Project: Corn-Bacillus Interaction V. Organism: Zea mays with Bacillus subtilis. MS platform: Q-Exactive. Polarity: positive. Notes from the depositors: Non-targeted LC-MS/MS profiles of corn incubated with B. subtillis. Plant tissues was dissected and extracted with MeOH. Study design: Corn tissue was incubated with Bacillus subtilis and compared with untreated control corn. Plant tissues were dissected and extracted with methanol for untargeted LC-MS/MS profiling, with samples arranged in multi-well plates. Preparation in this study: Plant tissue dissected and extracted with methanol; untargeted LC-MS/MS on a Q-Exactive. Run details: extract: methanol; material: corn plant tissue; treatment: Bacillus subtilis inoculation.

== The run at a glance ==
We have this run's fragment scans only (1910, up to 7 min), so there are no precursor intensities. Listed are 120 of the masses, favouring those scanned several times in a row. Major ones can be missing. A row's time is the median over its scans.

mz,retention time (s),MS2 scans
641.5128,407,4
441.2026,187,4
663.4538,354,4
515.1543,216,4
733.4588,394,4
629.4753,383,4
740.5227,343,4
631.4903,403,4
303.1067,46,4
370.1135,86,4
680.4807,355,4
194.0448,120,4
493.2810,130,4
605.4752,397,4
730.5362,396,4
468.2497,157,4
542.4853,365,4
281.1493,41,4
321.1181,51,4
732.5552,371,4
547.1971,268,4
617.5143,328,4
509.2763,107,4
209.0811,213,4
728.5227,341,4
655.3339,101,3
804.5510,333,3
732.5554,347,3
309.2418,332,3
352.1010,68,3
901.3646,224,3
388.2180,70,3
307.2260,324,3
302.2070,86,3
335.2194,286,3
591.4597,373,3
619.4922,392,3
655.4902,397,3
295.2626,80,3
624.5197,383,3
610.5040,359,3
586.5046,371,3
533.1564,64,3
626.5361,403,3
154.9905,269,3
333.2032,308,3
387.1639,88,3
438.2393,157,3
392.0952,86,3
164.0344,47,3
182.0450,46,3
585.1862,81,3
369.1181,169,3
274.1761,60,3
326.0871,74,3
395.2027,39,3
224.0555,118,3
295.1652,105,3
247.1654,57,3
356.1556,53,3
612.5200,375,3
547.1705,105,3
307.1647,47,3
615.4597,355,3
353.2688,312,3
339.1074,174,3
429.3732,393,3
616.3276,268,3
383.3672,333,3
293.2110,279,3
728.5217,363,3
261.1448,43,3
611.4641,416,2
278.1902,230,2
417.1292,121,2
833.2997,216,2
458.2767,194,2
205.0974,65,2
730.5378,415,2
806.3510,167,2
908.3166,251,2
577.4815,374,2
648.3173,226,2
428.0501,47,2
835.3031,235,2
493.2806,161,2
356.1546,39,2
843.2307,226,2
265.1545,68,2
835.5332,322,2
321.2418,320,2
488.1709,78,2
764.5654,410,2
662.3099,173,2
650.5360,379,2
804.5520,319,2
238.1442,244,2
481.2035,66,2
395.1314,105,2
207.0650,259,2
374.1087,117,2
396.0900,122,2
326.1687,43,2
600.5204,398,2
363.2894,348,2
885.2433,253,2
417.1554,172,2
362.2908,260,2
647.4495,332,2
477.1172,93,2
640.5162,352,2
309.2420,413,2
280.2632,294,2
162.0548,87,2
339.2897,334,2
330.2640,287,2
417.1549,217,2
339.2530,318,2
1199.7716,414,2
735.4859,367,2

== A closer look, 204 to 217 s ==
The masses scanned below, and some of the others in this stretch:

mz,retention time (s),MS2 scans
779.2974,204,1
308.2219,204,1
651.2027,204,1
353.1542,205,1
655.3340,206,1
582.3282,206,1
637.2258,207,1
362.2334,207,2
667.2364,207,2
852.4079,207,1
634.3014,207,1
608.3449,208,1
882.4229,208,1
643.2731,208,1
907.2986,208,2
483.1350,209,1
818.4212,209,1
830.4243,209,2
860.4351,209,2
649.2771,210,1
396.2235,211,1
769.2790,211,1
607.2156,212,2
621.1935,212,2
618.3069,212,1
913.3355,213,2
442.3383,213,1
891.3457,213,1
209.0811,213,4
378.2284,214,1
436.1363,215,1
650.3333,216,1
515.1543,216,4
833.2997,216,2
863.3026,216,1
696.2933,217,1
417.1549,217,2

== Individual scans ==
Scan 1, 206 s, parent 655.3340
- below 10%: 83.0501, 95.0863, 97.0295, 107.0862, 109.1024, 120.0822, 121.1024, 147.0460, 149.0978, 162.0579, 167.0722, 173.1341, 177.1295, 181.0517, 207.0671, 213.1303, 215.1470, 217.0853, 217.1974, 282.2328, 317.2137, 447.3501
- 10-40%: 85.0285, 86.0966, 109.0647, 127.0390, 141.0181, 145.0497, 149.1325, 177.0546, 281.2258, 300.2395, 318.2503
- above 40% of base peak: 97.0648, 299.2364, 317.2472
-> Fragments with one fitting formula: 149.1325 C11H17+, 97.0295 C5H5O2+, 95.0863 C7H11+, 86.0966 C5H12N+, 85.0285 C4H5O2+, 83.0501 C5H7O+. No formula scored well. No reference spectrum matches.

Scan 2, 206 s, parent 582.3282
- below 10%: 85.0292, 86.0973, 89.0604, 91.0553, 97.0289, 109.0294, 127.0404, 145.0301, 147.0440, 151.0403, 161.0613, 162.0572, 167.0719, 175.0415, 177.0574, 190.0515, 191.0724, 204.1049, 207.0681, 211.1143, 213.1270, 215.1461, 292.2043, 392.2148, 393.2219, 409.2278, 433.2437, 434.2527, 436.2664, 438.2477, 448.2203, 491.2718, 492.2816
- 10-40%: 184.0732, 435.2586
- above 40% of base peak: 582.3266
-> Fragments with one fitting formula: 109.0294 C6H5O2+, 97.0289 C5H5O2+, 91.0553 C7H7+, 89.0604 C4H9O2+, 86.0973 C5H12N+, 85.0292 C4H5O2+. Possible markers: 91.0553 (benzyl or tropylium). No formula scored well. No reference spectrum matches.

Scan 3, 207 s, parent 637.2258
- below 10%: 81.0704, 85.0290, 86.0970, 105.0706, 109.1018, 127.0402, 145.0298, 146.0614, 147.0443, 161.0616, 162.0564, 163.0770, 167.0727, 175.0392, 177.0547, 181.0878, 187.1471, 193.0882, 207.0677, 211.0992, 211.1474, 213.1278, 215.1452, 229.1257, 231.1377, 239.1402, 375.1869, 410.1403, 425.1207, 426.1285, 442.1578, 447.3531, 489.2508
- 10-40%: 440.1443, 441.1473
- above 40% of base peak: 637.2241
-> [M+Na]+ of C32H38O12; a weak lead is buddlenol C, COc1cc(C(O)C(CO)Oc2c(OC)cc(C3OCC4C(c5cc(OC)c(O)c(OC)c5)OCC34)cc2OC)ccc1O or something close to it. A better scan would help confirm this.
Possible structures for C32H38O12 [M+Na]+ (probability): buddlenol C, COc1cc(C(O)C(CO)Oc2c(OC)cc(C3OCC4C(c5cc(OC)c(O)c(OC)c5)OCC34)cc2OC)ccc1O (0.36) | COc1cc(C(O)C(OC)Oc2c(OC)cc(C3OCC4C(c5cc(OC)c(O)c(OC)c5)OCC34)cc2OC)ccc1O (0.03) | COc1cc(C(O)C(CO)Oc2c(OC)cc(C3OC(c4cc(OC)c(O)c(OC)c4)C4COCC34)cc2OC)ccc1O (0.03) | COc1cc(C2OCC3C(c4cc(OC)c(OC(CO)C(O)c5cccc(O)c5OC)c(OC)c4)OCC23)cc(OC)c1O (0.03) | COc1ccc(C(O)C(CO)Oc2c(OC)cc(C3OCC4C(c5cc(OC)c(O)c(OC)c5)OCC34)cc2OC)cc1O (0.03) | not listed (0.52)
Peaks: 147.0443: C9H7O2+ | 175.0392: C10H7O3+ | 177.0547: C10H9O3+ | 211.1474: C16H19+ | 213.1278: C15H17O+ | 231.1377: C15H19O2+ | 637.2241: precursor

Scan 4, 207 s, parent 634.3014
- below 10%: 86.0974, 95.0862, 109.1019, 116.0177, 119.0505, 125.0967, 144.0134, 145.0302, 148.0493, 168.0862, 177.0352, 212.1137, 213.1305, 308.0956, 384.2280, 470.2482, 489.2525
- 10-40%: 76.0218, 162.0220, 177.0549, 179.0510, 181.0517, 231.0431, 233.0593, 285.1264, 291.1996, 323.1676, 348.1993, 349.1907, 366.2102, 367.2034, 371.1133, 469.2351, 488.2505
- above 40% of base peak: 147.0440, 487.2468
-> Ion C28H48N3O11S+, likely [M+H]+ of C28H47N3O11S; structure open. A better scan would help confirm this.
Possible structures for C28H47N3O11S [M+H]+ (probability): CCCCCC(O)C=CC1C(SCC(NC(=O)CCC(N)C(=O)O)C(=O)NCC(=O)O)CC(O)C1CC(O)CCC(=O)O (in silico) (0.11) | not listed (0.89)
Peaks: 76.0218: C2H6NS+ | 86.0974: C5H12N+ | 95.0862: C7H11+ | 109.1019: C8H13+ | 125.0967: C8H13O+ | 147.0440: C9H7O2+ | 162.0220: C5H8NO3S+ | 168.0862: C5H14NO5+ | 177.0549: C10H9O3+ | 179.0510: C8H9N3S+• | 212.1137: C7H18NO6+ | 213.1305: C12H21OS+ | 291.1996: C15H31O3S+ | 323.1676: C18H27O3S+ | 348.1993: C20H30NO2S+ | 367.2034: C19H31N2O3S+ | 371.1133: C12H23N2O9S+

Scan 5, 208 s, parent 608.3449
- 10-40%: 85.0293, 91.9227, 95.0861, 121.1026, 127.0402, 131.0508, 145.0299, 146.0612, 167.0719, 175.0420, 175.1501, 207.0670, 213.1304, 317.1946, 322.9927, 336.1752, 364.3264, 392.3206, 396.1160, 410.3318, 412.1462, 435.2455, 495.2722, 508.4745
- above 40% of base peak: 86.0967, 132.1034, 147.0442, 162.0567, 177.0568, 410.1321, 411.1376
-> Ion C28H51N5NaO6S+, likely [M+Na]+ of C28H51N5O6S; structure open. Another ion of the same compound would help confirm this.
Peaks: 85.0293: C4H5O2+ | 86.0967: C5H12N+ | 95.0861: C7H11+ | 127.0402: C7H6NNa+• | 145.0299: C4H10NaO2S+ | 146.0612: C9H8NO+ | 147.0442: C9H7O2+ | 175.0420: C7H11O3S+ | 213.1304: C12H21OS+ | 336.1752: C17H26N3O2S+ | 364.3264: C17H42N5O3+ | 495.2722: C25H44NaO6S+ loss of C3H7N5

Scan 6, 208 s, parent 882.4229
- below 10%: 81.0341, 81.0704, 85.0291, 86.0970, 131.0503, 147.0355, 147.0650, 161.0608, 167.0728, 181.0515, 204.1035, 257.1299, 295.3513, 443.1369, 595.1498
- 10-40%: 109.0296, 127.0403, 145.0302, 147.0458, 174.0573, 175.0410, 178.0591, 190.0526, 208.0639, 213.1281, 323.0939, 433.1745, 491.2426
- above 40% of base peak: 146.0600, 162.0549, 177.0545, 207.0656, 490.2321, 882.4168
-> Fragments with one fitting formula: 86.0970 C5H12N+, 85.0291 C4H5O2+, 81.0341 C5H5O+. No formula scored well. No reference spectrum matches.

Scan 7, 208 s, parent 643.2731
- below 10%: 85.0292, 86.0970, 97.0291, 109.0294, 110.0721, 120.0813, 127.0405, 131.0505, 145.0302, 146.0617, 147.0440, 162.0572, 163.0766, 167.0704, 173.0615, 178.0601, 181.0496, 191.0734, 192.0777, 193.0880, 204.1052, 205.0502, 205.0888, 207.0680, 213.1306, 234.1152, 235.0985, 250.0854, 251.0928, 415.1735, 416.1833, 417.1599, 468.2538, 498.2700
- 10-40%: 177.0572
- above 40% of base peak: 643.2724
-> Fragments with one fitting formula: 120.0813 C8H10N+, 109.0294 C6H5O2+, 97.0291 C5H5O2+, 86.0970 C5H12N+, 85.0292 C4H5O2+. No formula scored well. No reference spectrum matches.

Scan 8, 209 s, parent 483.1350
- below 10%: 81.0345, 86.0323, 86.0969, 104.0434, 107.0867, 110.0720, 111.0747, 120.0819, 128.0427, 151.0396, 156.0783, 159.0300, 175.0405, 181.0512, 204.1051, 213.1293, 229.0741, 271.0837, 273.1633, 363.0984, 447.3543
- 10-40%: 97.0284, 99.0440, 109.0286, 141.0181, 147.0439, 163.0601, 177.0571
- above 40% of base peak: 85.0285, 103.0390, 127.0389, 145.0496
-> Ion formula probably C18H27O15+.
Peaks: 81.0345: C5H5O+ | 85.0285: C4H5O2+ | 97.0284: C5H5O2+ | 99.0440: C5H7O2+ | 103.0390: C4H7O3+ | 109.0286: C6H5O2+ | 127.0389: C6H7O3+ | 141.0181: C6H5O4+ | 145.0496: C6H9O4+ | 147.0439: C9H7O2+ | 163.0601: C6H11O5+

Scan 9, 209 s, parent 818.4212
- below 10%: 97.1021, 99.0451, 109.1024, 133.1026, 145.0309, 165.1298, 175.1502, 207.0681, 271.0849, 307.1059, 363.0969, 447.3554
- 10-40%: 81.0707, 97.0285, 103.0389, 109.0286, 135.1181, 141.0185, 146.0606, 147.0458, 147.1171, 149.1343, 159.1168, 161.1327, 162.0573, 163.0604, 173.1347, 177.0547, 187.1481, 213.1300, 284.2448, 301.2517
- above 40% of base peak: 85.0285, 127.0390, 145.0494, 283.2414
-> Fragments with one fitting formula: 161.1327 C12H17+, 159.1168 C12H15+, 147.1171 C11H15+, 103.0389 C4H7O3+, 99.0451 C5H7O2+, 97.1021 C7H13+, 85.0285 C4H5O2+, 81.0707 C6H9+. No formula scored well. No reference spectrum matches.

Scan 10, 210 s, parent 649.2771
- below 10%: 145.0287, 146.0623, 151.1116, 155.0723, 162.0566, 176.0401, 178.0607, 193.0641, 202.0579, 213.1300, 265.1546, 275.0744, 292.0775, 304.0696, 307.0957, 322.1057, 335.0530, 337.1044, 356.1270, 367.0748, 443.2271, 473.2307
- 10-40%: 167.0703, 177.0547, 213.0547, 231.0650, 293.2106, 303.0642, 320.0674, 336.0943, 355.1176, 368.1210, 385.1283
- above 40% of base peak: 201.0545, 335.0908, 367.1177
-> Ion C35H41N2O10+, likely [M+H]+ of C35H40N2O10; structure open.
Possible structures for C35H40N2O10 [M+H]+ (probability): COc1cc(C=CC(=O)NCCCCNC(=O)C=Cc2cc(OC)c3c(c2)C(CO)C(c2cc(OC)c(O)c(OC)c2)O3)ccc1O (in silico) (0.10) | not listed (0.90)
Peaks: 145.0287: C9H5O2+ | 151.1116: C10H15O+ | 167.0703: C9H11O3+ | 177.0547: C10H9O3+ | 193.0641: C14H9O+ | 201.0545: C12H9O3+ | 213.0547: C13H9O3+ | 231.0650: C13H11O4+ | 265.1546: C14H21N2O3+ | 275.0744: C11H15O8+ | 293.2106: C18H29O3+ | 303.0642: C19H11O4+ | 307.0957: C19H15O4+ | 320.0674: C19H12O5+• | 322.1057: C19H16NO4+ | 335.0908: C20H15O5+ | 337.1044: C15H17N2O7+ | 355.1176: C20H19O6+ | 356.1270: C23H18NO3+ | 367.0748: C15H15N2O9+ | 367.1177: C21H19O6+ | 385.1283: C21H21O7+

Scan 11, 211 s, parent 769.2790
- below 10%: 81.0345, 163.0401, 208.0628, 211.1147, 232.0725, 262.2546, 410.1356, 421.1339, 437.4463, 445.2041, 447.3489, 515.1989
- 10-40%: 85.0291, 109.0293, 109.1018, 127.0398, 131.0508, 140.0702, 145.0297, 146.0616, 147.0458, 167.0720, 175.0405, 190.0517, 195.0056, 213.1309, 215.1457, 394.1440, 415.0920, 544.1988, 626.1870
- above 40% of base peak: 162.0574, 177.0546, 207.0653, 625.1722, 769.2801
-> Fragments with one fitting formula: 127.0398 C6H7O3+, 109.1018 C8H13+, 109.0293 C6H5O2+, 85.0291 C4H5O2+, 81.0345 C5H5O+. No formula scored well. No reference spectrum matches.

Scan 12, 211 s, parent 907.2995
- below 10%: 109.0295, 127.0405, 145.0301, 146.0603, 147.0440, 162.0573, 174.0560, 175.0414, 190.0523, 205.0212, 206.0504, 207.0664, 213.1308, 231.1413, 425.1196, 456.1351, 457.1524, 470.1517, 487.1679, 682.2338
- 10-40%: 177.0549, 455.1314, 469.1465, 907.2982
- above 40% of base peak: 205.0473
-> Ion formula probably C44H52NaO19+.
Peaks: 147.0440: C9H7O2+ | 177.0549: C10H9O3+ | 205.0473: C9H10NaO4+ | 207.0664: C11H11O4+ | 907.2982: precursor

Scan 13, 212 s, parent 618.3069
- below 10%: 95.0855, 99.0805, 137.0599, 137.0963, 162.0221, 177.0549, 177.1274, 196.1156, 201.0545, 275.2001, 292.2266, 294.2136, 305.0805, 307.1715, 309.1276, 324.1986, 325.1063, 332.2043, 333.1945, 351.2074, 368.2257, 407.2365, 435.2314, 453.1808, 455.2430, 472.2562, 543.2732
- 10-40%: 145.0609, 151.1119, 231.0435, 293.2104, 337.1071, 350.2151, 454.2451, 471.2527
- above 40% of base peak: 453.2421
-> Ion formula probably C28H48N3O10S+.
Possible structures for C28H47N3O10S [M+H]+ (probability): CCCCCC(O)C(C=CC(=O)CCCCCCCC(=O)O)SCC(NC(=O)CCC(N)C(=O)O)C(=O)NCC(=O)O (in silico) (0.13) | not listed (0.87)
Peaks: 99.0805: C6H11O+ | 137.0599: C8H9O2+ | 145.0609: C5H9N2O3+ | 151.1119: C10H15O+ | 162.0221: C5H8NO3S+ | 177.0549: C10H9O3+ | 177.1274: C12H17O+ | 275.2001: C18H27O2+ | 293.2104: C18H29O3+ | 324.1986: C18H30NO2S+ | 332.2043: C20H30NOS+ | 333.1945: C22H25N2O+ | 471.2527: C23H39N2O6S+ loss of C5H9NO4

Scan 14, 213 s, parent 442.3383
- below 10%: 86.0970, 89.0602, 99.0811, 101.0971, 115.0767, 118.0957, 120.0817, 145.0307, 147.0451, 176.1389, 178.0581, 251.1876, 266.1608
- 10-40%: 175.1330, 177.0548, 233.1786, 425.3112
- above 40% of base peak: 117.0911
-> [M+NH4]+ of C21H44O8, probably PPG (7), CC(O)COC(C)COC(C)COC(C)COC(C)COC(C)COC(C)CO. Class: Organooxygen compounds.
Possible structures for C21H44O8 [M+NH4]+ (probability): PPG (7), CC(O)COC(C)COC(C)COC(C)COC(C)COC(C)COC(C)CO (0.73) | CC(O)COCC(C)OCC(C)OCC(C)OCC(C)OCC(C)OCC(C)O (0.04) | not listed (0.23)
Peaks: 99.0811: C6H11O+ | 117.0911: C6H13O2+ | 175.1330: C9H19O3+ | 233.1786: C15H23NO+• | 425.3112: C21H45O8+ loss of NH3

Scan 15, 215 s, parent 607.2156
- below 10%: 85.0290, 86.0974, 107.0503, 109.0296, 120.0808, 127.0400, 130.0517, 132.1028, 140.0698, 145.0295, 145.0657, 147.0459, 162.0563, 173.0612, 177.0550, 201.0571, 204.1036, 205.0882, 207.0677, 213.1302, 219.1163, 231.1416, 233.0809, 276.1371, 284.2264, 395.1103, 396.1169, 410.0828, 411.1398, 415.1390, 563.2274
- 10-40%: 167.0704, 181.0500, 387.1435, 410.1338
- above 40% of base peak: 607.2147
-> Fragments with one fitting formula: 120.0808 C8H10N+, 107.0503 C7H7O+, 86.0974 C5H12N+. Possible markers: 120.0808 (phenylalanine immonium), 86.0974 (leucine or isoleucine immonium). No formula scored well. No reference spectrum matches.

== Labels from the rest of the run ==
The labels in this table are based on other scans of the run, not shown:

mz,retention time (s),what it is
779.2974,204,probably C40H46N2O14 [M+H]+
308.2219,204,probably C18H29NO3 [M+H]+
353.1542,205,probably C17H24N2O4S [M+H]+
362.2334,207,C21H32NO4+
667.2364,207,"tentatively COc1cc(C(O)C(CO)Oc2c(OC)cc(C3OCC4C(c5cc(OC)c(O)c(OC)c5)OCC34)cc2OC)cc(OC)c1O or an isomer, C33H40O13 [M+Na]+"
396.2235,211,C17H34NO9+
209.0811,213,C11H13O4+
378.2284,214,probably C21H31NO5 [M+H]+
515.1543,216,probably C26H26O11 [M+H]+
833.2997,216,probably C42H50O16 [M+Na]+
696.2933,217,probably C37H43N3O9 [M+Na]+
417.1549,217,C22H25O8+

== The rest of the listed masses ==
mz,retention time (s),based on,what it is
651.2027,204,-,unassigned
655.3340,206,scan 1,unassigned
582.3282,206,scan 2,unassigned
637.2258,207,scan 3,"tentatively buddlenol C or an isomer, C32H38O12 [M+Na]+"
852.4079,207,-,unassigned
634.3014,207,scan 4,probably C28H47N3O11S [M+H]+
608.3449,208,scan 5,probably C28H51N5O6S [M+Na]+
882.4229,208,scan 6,unassigned
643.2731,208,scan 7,unassigned
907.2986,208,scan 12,tentatively C44H52NaO19+
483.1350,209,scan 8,tentatively C18H27O15+
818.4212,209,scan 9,unassigned
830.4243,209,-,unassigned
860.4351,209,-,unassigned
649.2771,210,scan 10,probably C35H40N2O10 [M+H]+
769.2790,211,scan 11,unassigned
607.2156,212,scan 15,unassigned
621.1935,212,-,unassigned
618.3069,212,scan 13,tentatively C28H48N3O10S+
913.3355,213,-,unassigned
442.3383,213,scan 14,"likely PPG (7), C21H44O8 [M+NH4]+, usually a lab contaminant"
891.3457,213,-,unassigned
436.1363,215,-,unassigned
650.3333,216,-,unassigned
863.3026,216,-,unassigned